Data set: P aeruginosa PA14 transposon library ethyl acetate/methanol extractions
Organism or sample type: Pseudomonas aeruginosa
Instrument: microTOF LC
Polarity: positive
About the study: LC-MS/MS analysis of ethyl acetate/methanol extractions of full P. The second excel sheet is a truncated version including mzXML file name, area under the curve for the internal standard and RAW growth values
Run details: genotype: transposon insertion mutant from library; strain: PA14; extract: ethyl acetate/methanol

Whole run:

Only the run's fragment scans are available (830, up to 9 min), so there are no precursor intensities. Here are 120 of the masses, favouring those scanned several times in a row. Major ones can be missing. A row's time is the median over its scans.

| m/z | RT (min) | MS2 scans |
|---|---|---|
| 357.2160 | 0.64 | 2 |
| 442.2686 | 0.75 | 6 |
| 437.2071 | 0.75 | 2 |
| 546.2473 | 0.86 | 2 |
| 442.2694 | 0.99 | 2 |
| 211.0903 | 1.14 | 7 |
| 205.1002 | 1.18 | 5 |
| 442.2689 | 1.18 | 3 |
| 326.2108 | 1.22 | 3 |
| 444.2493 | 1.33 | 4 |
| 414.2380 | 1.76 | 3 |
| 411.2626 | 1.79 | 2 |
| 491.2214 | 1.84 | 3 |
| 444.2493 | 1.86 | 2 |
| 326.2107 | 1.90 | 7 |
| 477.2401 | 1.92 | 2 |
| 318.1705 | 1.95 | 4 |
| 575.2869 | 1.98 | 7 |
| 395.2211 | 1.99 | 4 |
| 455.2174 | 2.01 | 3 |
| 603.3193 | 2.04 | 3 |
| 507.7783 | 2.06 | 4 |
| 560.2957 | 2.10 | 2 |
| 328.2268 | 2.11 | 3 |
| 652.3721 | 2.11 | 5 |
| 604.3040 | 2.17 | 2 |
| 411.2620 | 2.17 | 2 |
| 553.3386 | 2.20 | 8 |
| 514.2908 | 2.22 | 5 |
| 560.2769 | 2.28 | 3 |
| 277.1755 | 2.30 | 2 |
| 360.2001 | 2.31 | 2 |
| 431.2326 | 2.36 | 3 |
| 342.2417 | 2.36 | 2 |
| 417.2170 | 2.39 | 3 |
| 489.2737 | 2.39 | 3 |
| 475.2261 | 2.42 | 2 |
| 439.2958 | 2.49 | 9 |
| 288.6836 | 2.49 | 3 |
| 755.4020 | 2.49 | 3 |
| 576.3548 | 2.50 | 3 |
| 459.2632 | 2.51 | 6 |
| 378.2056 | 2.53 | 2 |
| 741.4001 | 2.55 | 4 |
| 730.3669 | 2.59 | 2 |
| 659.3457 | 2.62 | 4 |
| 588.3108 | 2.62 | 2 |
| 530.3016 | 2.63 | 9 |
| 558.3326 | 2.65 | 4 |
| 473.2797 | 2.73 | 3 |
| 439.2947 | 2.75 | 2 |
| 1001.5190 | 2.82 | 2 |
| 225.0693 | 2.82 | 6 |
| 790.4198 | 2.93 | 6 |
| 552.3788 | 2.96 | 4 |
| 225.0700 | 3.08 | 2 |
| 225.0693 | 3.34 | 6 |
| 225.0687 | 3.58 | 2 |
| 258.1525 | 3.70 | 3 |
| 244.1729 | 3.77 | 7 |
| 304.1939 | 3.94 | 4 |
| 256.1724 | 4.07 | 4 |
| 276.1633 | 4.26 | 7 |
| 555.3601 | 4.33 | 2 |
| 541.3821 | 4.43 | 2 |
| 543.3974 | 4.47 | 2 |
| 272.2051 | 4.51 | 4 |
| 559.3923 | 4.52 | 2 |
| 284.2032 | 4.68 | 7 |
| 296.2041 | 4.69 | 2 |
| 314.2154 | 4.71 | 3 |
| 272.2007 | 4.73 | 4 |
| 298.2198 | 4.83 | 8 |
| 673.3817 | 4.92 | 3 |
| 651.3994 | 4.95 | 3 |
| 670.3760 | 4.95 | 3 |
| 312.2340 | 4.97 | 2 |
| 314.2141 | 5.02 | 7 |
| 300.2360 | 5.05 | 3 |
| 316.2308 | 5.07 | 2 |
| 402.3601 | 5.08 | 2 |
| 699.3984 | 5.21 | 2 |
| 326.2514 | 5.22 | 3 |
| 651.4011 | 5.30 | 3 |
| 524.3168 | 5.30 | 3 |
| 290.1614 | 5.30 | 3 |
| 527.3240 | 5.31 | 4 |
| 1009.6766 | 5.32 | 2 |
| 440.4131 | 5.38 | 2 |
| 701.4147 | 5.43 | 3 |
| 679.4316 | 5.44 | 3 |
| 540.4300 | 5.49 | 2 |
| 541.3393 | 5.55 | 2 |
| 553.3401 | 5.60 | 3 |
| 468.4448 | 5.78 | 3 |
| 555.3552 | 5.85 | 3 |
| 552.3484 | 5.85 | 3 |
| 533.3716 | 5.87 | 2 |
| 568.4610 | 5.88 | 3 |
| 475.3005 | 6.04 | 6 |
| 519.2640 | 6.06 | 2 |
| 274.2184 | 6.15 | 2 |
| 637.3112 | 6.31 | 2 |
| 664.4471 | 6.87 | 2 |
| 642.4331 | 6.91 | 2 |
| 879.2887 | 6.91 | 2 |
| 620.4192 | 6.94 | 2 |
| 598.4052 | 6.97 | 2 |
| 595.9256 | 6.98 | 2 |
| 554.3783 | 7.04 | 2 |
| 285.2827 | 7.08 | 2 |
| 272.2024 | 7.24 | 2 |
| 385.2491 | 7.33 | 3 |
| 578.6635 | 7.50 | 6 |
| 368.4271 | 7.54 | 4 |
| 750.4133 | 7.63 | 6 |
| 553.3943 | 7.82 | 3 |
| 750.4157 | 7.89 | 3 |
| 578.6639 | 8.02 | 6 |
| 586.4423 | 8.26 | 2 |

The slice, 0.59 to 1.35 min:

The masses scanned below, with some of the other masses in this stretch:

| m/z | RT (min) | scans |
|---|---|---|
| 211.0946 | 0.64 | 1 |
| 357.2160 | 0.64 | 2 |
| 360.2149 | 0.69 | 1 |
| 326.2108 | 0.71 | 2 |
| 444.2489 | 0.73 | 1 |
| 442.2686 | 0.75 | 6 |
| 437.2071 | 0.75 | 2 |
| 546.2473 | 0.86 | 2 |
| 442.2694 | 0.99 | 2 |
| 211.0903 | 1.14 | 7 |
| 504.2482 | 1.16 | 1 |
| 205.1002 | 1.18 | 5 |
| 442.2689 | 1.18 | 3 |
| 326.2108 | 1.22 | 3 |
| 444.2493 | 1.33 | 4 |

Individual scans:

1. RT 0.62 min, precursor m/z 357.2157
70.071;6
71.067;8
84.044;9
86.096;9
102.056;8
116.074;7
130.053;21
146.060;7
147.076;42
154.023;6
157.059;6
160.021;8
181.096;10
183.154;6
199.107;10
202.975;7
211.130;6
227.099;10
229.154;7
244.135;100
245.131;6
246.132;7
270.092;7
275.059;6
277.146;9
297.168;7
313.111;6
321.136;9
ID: Tentatively Ile-Pro-Gln, CCC(C)C(N)C(=O)N1CCCC1C(=O)NC(CCC(N)=O)C(=O)O or a related isomer (C16H28N4O5, [M+H]+). A better scan would help confirm this.
Ranked candidates for C16H28N4O5 [M+H]+:
  Ile-Pro-Gln, CCC(C)C(N)C(=O)N1CCCC1C(=O)NC(CCC(N)=O)C(=O)O (0.35)
  Leu-Pro-Gln, CC(C)CC(N)C(=O)N1CCCC1C(=O)NC(CCC(N)=O)C(=O)O (0.18)
  none of these (0.47)
Peak assignments:
  246.132 = C11H20NO5+
  245.131 = C14H17N2O2+
  244.135 = C15H18NO2+
  229.154 = C11H21N2O3+
  211.130 = C7H19N2O5+
  199.107 = C9H15N2O3+
  181.096 = C9H13N2O2+
  157.059 = C6H9N2O3+
  154.023 = C5H4N3O3+
  147.076 = C5H11N2O3+
  146.060 = C9H8NO+
  102.056 = C4H8NO2+
  86.096 = C5H12N+
  84.044 = C4H6NO+

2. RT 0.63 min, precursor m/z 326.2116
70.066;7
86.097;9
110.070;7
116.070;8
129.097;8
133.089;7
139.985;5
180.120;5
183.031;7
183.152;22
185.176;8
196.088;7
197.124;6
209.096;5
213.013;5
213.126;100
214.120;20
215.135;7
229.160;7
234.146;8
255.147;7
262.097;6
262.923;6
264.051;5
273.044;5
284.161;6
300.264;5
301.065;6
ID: Likely formula C16H27N3O4 ([M+H]+, ion C16H28N3O4+). A better scan would help confirm this.
Ranked candidates for C16H27N3O4 [M+H]+:
  Ile-Pro-Pro, CCC(C)C(N)C(=O)N1CCCC1C(=O)N1CCCC1C(=O)O (0.23)
  Leu-Pro-Pro, CC(C)CC(N)C(=O)N1CCCC1C(=O)N1CCCC1C(=O)O (0.21)
  none of these (0.56)
Peak assignments:
  284.161 = C13H22N3O4+ loss of C3H6
  255.147 = C16H19N2O+
  234.146 = C9H20N3O4+ loss of C7H8
  214.120 = C9H16N3O3+
  213.126 = C15H17O+
  116.070 = C5H10NO2+
  110.070 = C5H8N3+
  86.097 = C5H12N+
  70.066 = C4H8N+

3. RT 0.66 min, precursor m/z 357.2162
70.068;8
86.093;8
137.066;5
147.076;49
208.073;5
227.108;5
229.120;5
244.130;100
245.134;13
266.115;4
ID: Tentatively Ile-Pro-Gln, CCC(C)C(N)C(=O)N1CCCC1C(=O)NC(CCC(N)=O)C(=O)O or a related isomer (C16H28N4O5, [M+H]+).
Ranked candidates for C16H28N4O5 [M+H]+:
  Ile-Pro-Gln, CCC(C)C(N)C(=O)N1CCCC1C(=O)NC(CCC(N)=O)C(=O)O (0.38)
  Leu-Pro-Gln, CC(C)CC(N)C(=O)N1CCCC1C(=O)NC(CCC(N)=O)C(=O)O (0.20)
  none of these (0.42)
Peak assignments:
  244.130 = C10H18N3O4+
  147.076 = C5H11N2O3+

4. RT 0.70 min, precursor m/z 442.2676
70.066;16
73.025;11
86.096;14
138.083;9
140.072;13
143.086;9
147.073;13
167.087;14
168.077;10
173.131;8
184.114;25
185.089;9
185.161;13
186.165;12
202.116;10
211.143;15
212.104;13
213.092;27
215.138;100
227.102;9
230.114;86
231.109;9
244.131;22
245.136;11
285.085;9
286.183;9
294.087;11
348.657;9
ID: Likely formula C20H35N5O6 ([M+H]+, ion C20H36N5O6+). A better scan would help confirm this.
Peak assignments:
  286.183 = C18H24NO2+
  285.085 = C10H13N4O6+
  245.136 = C12H21O5+
  244.131 = C10H18N3O4+
  231.109 = C8H15N4O4+
  230.114 = C9H16N3O4+
  227.102 = C10H15N2O4+
  215.138 = C10H19N2O3+
  213.092 = C14H13O2+
  212.104 = C9H14N3O3+
  211.143 = C11H19N2O2+
  184.114 = C13H14N+
  173.131 = C13H17+
  168.077 = C7H10N3O2+
  167.087 = C13H11+
  143.086 = C11H11+
  140.072 = C7H10NO2+
  86.096 = C5H12N+
  70.066 = C4H8N+

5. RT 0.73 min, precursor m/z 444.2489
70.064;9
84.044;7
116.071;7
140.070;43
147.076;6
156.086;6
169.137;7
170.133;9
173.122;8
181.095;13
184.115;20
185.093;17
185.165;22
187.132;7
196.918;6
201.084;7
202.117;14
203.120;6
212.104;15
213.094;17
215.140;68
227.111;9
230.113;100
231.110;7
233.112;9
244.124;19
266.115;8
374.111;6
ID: Ion formula probably C19H34N5O7+. A better scan would help confirm this.
Peak assignments:
  244.124 = C5H18N5O6+
  233.112 = C9H17N2O5+
  230.113 = C9H16N3O4+
  227.111 = C8H19O7+
  215.140 = C10H19N2O3+
  212.104 = C9H14N3O3+
  202.117 = C8H16N3O3+
  187.132 = C10H19O3+
  185.165 = C10H21N2O+
  185.093 = C8H13N2O3+
  147.076 = C5H11N2O3+
  140.070 = C7H10NO2+
  116.071 = C5H10NO2+
  84.044 = C4H6NO+
  70.064 = C4H8N+

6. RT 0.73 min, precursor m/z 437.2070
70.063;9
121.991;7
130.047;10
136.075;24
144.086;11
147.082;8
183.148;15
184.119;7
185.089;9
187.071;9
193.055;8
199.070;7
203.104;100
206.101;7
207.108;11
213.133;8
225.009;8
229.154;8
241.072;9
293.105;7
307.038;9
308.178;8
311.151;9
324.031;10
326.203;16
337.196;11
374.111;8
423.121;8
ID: Ion formula probably C20H29N4O7+. The call may need more than this one scan.
Peak assignments:
  241.072 = C11H13O6+
  229.154 = C11H21N2O3+
  213.133 = C9H17N4O2+
  207.108 = C6H15N4O4+
  206.101 = C8H16NO5+
  203.104 = C8H15N2O4+
  199.070 = C8H11N2O4+
  193.055 = C4H9N4O5+
  187.071 = C7H11N2O4+
  183.148 = C10H19N2O+
  136.075 = C8H10NO+

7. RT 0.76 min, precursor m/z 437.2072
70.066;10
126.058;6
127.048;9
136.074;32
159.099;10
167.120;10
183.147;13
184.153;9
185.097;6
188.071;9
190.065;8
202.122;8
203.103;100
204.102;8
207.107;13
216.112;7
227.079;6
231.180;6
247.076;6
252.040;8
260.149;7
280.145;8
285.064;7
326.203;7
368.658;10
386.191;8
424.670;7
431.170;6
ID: Ion formula probably C20H29N4O7+. The call may need more than this one scan.
Peak assignments:
  280.145 = C17H18N3O+
  260.149 = C12H22NO5+
  247.076 = C17H11O2+
  231.180 = C10H23N4O2+
  216.112 = C12H14N3O+
  207.107 = C6H15N4O4+
  204.102 = C12H14NO2+
  203.103 = C8H15N2O4+
  202.122 = C13H16NO+
  190.065 = C14H8N+
  188.071 = C11H10NO2+
  185.097 = C13H13O+
  70.066 = C4H8N+

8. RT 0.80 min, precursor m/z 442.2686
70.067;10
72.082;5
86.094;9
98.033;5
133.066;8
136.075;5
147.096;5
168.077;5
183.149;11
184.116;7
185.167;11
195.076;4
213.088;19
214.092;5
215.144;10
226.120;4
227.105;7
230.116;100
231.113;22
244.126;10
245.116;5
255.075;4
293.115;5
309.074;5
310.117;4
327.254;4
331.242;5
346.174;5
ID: Likely formula C20H35N5O6 ([M+H]+, ion C20H36N5O6+). A better scan would help confirm this.
Peak assignments:
  255.075 = C9H11N4O5+
  244.126 = C5H18N5O6+
  231.113 = C13H15N2O2+
  226.120 = C10H16N3O3+
  215.144 = C15H19O+
  213.088 = C9H13N2O4+
  195.076 = C9H11N2O3+
  185.167 = C10H21N2O+
  183.149 = C10H19N2O+
  168.077 = C7H10N3O2+
  136.075 = C8H10NO+
  133.066 = C9H9O+
  98.033 = C3H4N3O+
  72.082 = C4H10N+

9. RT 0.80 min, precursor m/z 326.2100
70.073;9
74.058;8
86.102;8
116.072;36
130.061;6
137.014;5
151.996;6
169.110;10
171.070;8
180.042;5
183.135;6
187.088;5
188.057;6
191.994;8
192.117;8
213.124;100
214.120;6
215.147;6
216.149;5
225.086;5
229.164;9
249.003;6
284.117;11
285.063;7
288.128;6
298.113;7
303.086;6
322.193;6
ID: Likely formula C16H27N3O4 ([M+H]+, ion C16H28N3O4+). A better scan would help confirm this.
Ranked candidates for C16H27N3O4 [M+H]+:
  Ile-Pro-Pro, CCC(C)C(N)C(=O)N1CCCC1C(=O)N1CCCC1C(=O)O (0.22)
  Leu-Pro-Pro, CC(C)CC(N)C(=O)N1CCCC1C(=O)N1CCCC1C(=O)O (0.21)
  none of these (0.57)
Peak assignments:
  225.086 = C10H13N2O4+
  216.149 = C13H18N3+
  213.124 = C10H17N2O3+
  130.061 = C4H8N3O2+
  116.072 = C5H10NO2+
  74.058 = C3H8NO+

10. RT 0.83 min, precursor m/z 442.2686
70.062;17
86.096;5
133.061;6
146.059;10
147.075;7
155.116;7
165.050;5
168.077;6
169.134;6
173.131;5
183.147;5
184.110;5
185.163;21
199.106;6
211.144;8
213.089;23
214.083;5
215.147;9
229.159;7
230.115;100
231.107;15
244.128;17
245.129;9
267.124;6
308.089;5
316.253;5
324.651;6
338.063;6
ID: Likely formula C20H35N5O6 ([M+H]+, ion C20H36N5O6+). A better scan would help confirm this.
Peak assignments:
  316.253 = C18H30N5+
  267.124 = C14H19O5+
  231.107 = C8H15N4O4+
  230.115 = C9H16N3O4+
  229.159 = C16H21O+
  214.083 = C8H12N3O4+
  211.144 = C11H19N2O2+
  173.131 = C13H17+
  169.134 = C9H17N2O+
  168.077 = C7H10N3O2+
  165.050 = C4H9N2O5+
  147.075 = C5H11N2O3+
  146.059 = C9H8NO+
  133.061 = C4H9N2O3+
  86.096 = C5H12N+

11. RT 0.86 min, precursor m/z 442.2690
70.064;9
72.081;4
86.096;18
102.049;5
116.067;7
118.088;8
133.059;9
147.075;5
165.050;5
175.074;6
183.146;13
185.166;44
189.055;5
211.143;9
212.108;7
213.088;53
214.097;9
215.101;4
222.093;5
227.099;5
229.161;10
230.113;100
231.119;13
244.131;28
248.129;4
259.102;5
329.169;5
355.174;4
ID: Likely formula C20H35N5O6 ([M+H]+, ion C20H36N5O6+).
Ranked candidates for C20H35N5O6 [M+H]+:
  CCC(C)C(N)C(=O)NC(C(=O)N1CCCC1C(=O)NC(CC(N)=O)C(=O)O)C(C)C (in silico) (0.06)
  CC(C)CC(N)C(=O)NC(C(=O)N1CCCC1C(=O)NC(CC(N)=O)C(=O)O)C(C)C (in silico) (0.04)
  none of these (0.90)
Peak assignments:
  329.169 = C15H25N2O6+
  259.102 = C9H15N4O5+
  248.129 = C14H18NO3+
  244.131 = C10H18N3O4+
  230.113 = C9H16N3O4+
  229.161 = C16H21O+
  227.099 = C5H15N4O6+
  222.093 = C15H12NO+
  214.097 = C12H12N3O+
  212.108 = C14H14NO+
  211.143 = C11H19N2O2+
  189.055 = C11H9O3+
  185.166 = C10H21N2O+
  165.050 = C4H9N2O5+
  118.088 = C5H12NO2+
  86.096 = C5H12N+
  72.081 = C4H10N+
  70.064 = C4H8N+

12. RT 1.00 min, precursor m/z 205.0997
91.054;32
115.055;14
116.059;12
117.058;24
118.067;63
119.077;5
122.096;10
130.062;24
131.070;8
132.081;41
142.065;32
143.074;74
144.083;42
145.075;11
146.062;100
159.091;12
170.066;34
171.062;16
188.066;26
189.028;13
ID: Tentatively Tryptophan, NC(Cc1c[nH]c2ccccc12)C(=O)O (C11H12N2O2, [M+H]+). Likely class: Indoles and derivatives.
Ranked candidates for C11H12N2O2 [M+H]+:
  Tryptophan, NC(Cc1c[nH]c2ccccc12)C(=O)O (0.70)
  none of these (0.30)
Peak assignments:
  159.091 = C10H11N2+ loss of CH2O2
  146.062 = C9H8NO+ loss of C2H5NO
  145.075 = C9H9N2+ loss of C2H4O2
  144.083 = C10H10N+ loss of CH3NO2
  142.065 = C10H8N+ loss of CH5NO2
  132.081 = C9H10N+ loss of C2H3NO2
  122.096 = C8H12N+ loss of C3HNO2
  118.067 = C8H8N+ loss of C3H5NO2
  115.055 = C9H7+ loss of C2H6N2O2
  91.054 = C7H7+

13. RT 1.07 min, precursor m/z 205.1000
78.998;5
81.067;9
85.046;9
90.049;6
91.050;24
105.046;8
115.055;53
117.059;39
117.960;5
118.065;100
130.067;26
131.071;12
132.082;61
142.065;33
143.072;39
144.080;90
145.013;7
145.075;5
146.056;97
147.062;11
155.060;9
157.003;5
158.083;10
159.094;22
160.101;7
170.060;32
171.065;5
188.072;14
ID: Likely Tryptophan, NC(Cc1c[nH]c2ccccc12)C(=O)O (C11H12N2O2, [M+H]+).
Ranked candidates for C11H12N2O2 [M+H]+:
  Tryptophan, NC(Cc1c[nH]c2ccccc12)C(=O)O (0.70)
  none of these (0.30)
Peak assignments:
  188.072 = C11H10NO2+ loss of NH3
  170.060 = C11H8NO+ loss of H2O + NH3
  155.060 = C10H7N2+
  144.080 = C10H10N+ loss of CH3NO2
  142.065 = C10H8N+ loss of CH5NO2
  132.082 = C9H10N+ (piece *Cc1c[nH]c2ccccc12)
  118.065 = C8H8N+ (piece *c1c[nH]c2ccccc12)
  115.055 = C9H7+ loss of C2H6N2O2
  105.046 = C6H5N2+
  91.050 = C2H7N2O2+

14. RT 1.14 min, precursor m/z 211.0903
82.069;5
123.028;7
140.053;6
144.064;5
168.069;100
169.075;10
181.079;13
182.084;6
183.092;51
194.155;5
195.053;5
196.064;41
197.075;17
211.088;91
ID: Likely Pyocyanin, C[n+]1c2ccccc2nc2c([O-])cccc21 (C13H10N2O, [M+H]+). Likely class: Diazanaphthalenes.
Ranked candidates for C13H10N2O [M+H]+:
  Pyocyanin, C[n+]1c2ccccc2nc2c([O-])cccc21 (0.88)
  none of these (0.12)
Peak assignments:
  211.088 = precursor
  195.053 = C12H7N2O+ loss of CH4
  183.092 = C12H11N2+ loss of CO

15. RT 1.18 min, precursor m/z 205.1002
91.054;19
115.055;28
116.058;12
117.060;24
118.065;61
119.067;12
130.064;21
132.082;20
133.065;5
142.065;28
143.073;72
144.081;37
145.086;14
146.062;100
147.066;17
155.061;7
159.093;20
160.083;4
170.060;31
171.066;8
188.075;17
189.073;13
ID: Likely Tryptophan, NC(Cc1c[nH]c2ccccc12)C(=O)O (C11H12N2O2, [M+H]+).
Ranked candidates for C11H12N2O2 [M+H]+:
  Tryptophan, NC(Cc1c[nH]c2ccccc12)C(=O)O (0.71)
  none of these (0.29)
Peak assignments:
  170.060 = C11H8NO+ loss of H2O + NH3
  159.093 = C10H11N2+ tryptophan immonium
  155.061 = C10H7N2+
  146.062 = C9H8NO+ loss of C2H5NO
  144.081 = C10H10N+ loss of CH3NO2
  142.065 = C10H8N+ loss of CH5NO2
  133.065 = C9H9O+ loss of C2H4N2O
  132.082 = C9H10N+ (piece *Cc1c[nH]c2ccccc12)
  130.064 = C9H8N+ indolylmethyl (quinolinium)
  118.065 = C8H8N+ (piece *c1c[nH]c2ccccc12)
  115.055 = C9H7+ loss of C2H6N2O2
  91.054 = C7H7+

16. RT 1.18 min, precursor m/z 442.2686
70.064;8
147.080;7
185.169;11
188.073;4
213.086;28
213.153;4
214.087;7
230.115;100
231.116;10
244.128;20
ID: Likely formula C20H35N5O6 ([M+H]+, ion C20H36N5O6+).
Ranked candidates for C20H35N5O6 [M+H]+:
  CCC(C)C(N)C(=O)NC(C(=O)N1CCCC1C(=O)NC(CC(N)=O)C(=O)O)C(C)C (in silico) (0.06)
  CC(C)CC(N)C(=O)NC(C(=O)N1CCCC1C(=O)NC(CC(N)=O)C(=O)O)C(C)C (in silico) (0.04)
  none of these (0.90)
Peak assignments:
  244.128 = C10H18N3O4+
  230.115 = C9H16N3O4+
  213.086 = C9H13N2O4+
  147.080 = C10H11O+
  70.064 = C4H8N+

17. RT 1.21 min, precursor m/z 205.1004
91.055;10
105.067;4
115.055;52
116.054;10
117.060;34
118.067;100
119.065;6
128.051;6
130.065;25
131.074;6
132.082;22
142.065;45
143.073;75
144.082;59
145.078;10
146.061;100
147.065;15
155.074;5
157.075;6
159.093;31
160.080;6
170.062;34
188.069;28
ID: Likely Tryptophan, NC(Cc1c[nH]c2ccccc12)C(=O)O (C11H12N2O2, [M+H]+).
Ranked candidates for C11H12N2O2 [M+H]+:
  Tryptophan, NC(Cc1c[nH]c2ccccc12)C(=O)O (0.72)
  none of these (0.28)
Peak assignments:
  188.069 = C11H10NO2+ loss of NH3
  170.062 = C11H8NO+ loss of H2O + NH3
  159.093 = C10H11N2+ tryptophan immonium
  157.075 = C10H9N2+ loss of CH4O2
  146.061 = C9H8NO+ loss of C2H5NO
  144.082 = C10H10N+ loss of CH3NO2
  142.065 = C10H8N+ loss of CH5NO2
  132.082 = C9H10N+ (piece *Cc1c[nH]c2ccccc12)
  130.065 = C9H8N+ indolylmethyl (quinolinium)
  128.051 = C9H6N+ loss of C2H7NO2
  118.067 = C8H8N+ (piece *c1c[nH]c2ccccc12)
  115.055 = C9H7+ loss of C2H6N2O2
  105.067 = C3H9N2O2+
  91.055 = C7H7+

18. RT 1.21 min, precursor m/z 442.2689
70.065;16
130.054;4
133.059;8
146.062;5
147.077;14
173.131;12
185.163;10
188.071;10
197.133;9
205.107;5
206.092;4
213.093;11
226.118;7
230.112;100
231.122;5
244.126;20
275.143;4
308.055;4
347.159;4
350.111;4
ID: Likely formula C20H35N5O6 ([M+H]+, ion C20H36N5O6+).
Ranked candidates for C20H35N5O6 [M+H]+:
  CCC(C)C(N)C(=O)NC(C(=O)N1CCCC1C(=O)NC(CC(N)=O)C(=O)O)C(C)C (in silico) (0.06)
  CC(C)CC(N)C(=O)NC(C(=O)N1CCCC1C(=O)NC(CC(N)=O)C(=O)O)C(C)C (in silico) (0.04)
  none of these (0.90)
Peak assignments:
  230.112 = C9H16N3O4+
  226.118 = C10H16N3O3+
  213.093 = C14H13O2+
  206.092 = C10H12N3O2+
  197.133 = C15H17+
  188.071 = C11H10NO2+
  173.131 = C13H17+
  147.077 = C5H11N2O3+
  70.065 = C4H8N+

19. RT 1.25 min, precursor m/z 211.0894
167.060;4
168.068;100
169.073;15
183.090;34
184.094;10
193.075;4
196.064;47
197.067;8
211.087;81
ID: Likely Pyocyanin, C[n+]1c2ccccc2nc2c([O-])cccc21 (C13H10N2O, [M+H]+).
Ranked candidates for C13H10N2O [M+H]+:
  Pyocyanin, C[n+]1c2ccccc2nc2c([O-])cccc21 (0.89)
  none of these (0.11)
Peak assignments:
  211.087 = precursor
  193.075 = C13H9N2+ loss of H2O
  183.090 = C12H11N2+ loss of CO
  167.060 = C11H7N2+ loss of C2H4O

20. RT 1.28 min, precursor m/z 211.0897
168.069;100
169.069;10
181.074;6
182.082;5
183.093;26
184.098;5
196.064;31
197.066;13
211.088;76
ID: Likely Pyocyanin, C[n+]1c2ccccc2nc2c([O-])cccc21 (C13H10N2O, [M+H]+).
Ranked candidates for C13H10N2O [M+H]+:
  Pyocyanin, C[n+]1c2ccccc2nc2c([O-])cccc21 (0.90)
  none of these (0.10)
Peak assignments:
  211.088 = precursor
  183.093 = C12H11N2+ loss of CO

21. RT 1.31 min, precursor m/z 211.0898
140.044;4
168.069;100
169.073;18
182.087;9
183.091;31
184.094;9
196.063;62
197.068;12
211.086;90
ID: Likely Pyocyanin, C[n+]1c2ccccc2nc2c([O-])cccc21 (C13H10N2O, [M+H]+).
Ranked candidates for C13H10N2O [M+H]+:
  Pyocyanin, C[n+]1c2ccccc2nc2c([O-])cccc21 (0.90)
  none of these (0.10)
Peak assignments:
  211.086 = precursor
  183.091 = C12H11N2+ loss of CO

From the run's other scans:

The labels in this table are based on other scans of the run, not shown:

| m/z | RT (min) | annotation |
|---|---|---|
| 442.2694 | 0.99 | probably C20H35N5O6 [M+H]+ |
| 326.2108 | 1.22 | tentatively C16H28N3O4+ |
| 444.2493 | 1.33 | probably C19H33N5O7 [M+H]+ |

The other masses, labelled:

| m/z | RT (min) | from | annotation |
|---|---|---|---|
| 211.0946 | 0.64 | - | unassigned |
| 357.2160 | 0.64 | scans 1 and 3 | tentatively Ile-Pro-Gln or an isomer, C16H28N4O5 [M+H]+ |
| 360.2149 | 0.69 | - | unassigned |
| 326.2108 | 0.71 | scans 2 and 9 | probably C16H27N3O4 [M+H]+ |
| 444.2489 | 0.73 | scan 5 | tentatively C19H34N5O7+ |
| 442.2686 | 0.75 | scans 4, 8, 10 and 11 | probably C20H35N5O6 [M+H]+ |
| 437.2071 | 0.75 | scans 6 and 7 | tentatively C20H29N4O7+ |
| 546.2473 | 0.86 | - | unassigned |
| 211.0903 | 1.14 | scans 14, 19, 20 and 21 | likely Pyocyanin, C13H10N2O [M+H]+ |
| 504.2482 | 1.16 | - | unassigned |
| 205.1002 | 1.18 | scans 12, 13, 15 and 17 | likely Tryptophan, C11H12N2O2 [M+H]+ |
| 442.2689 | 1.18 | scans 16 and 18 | probably C20H35N5O6 [M+H]+ |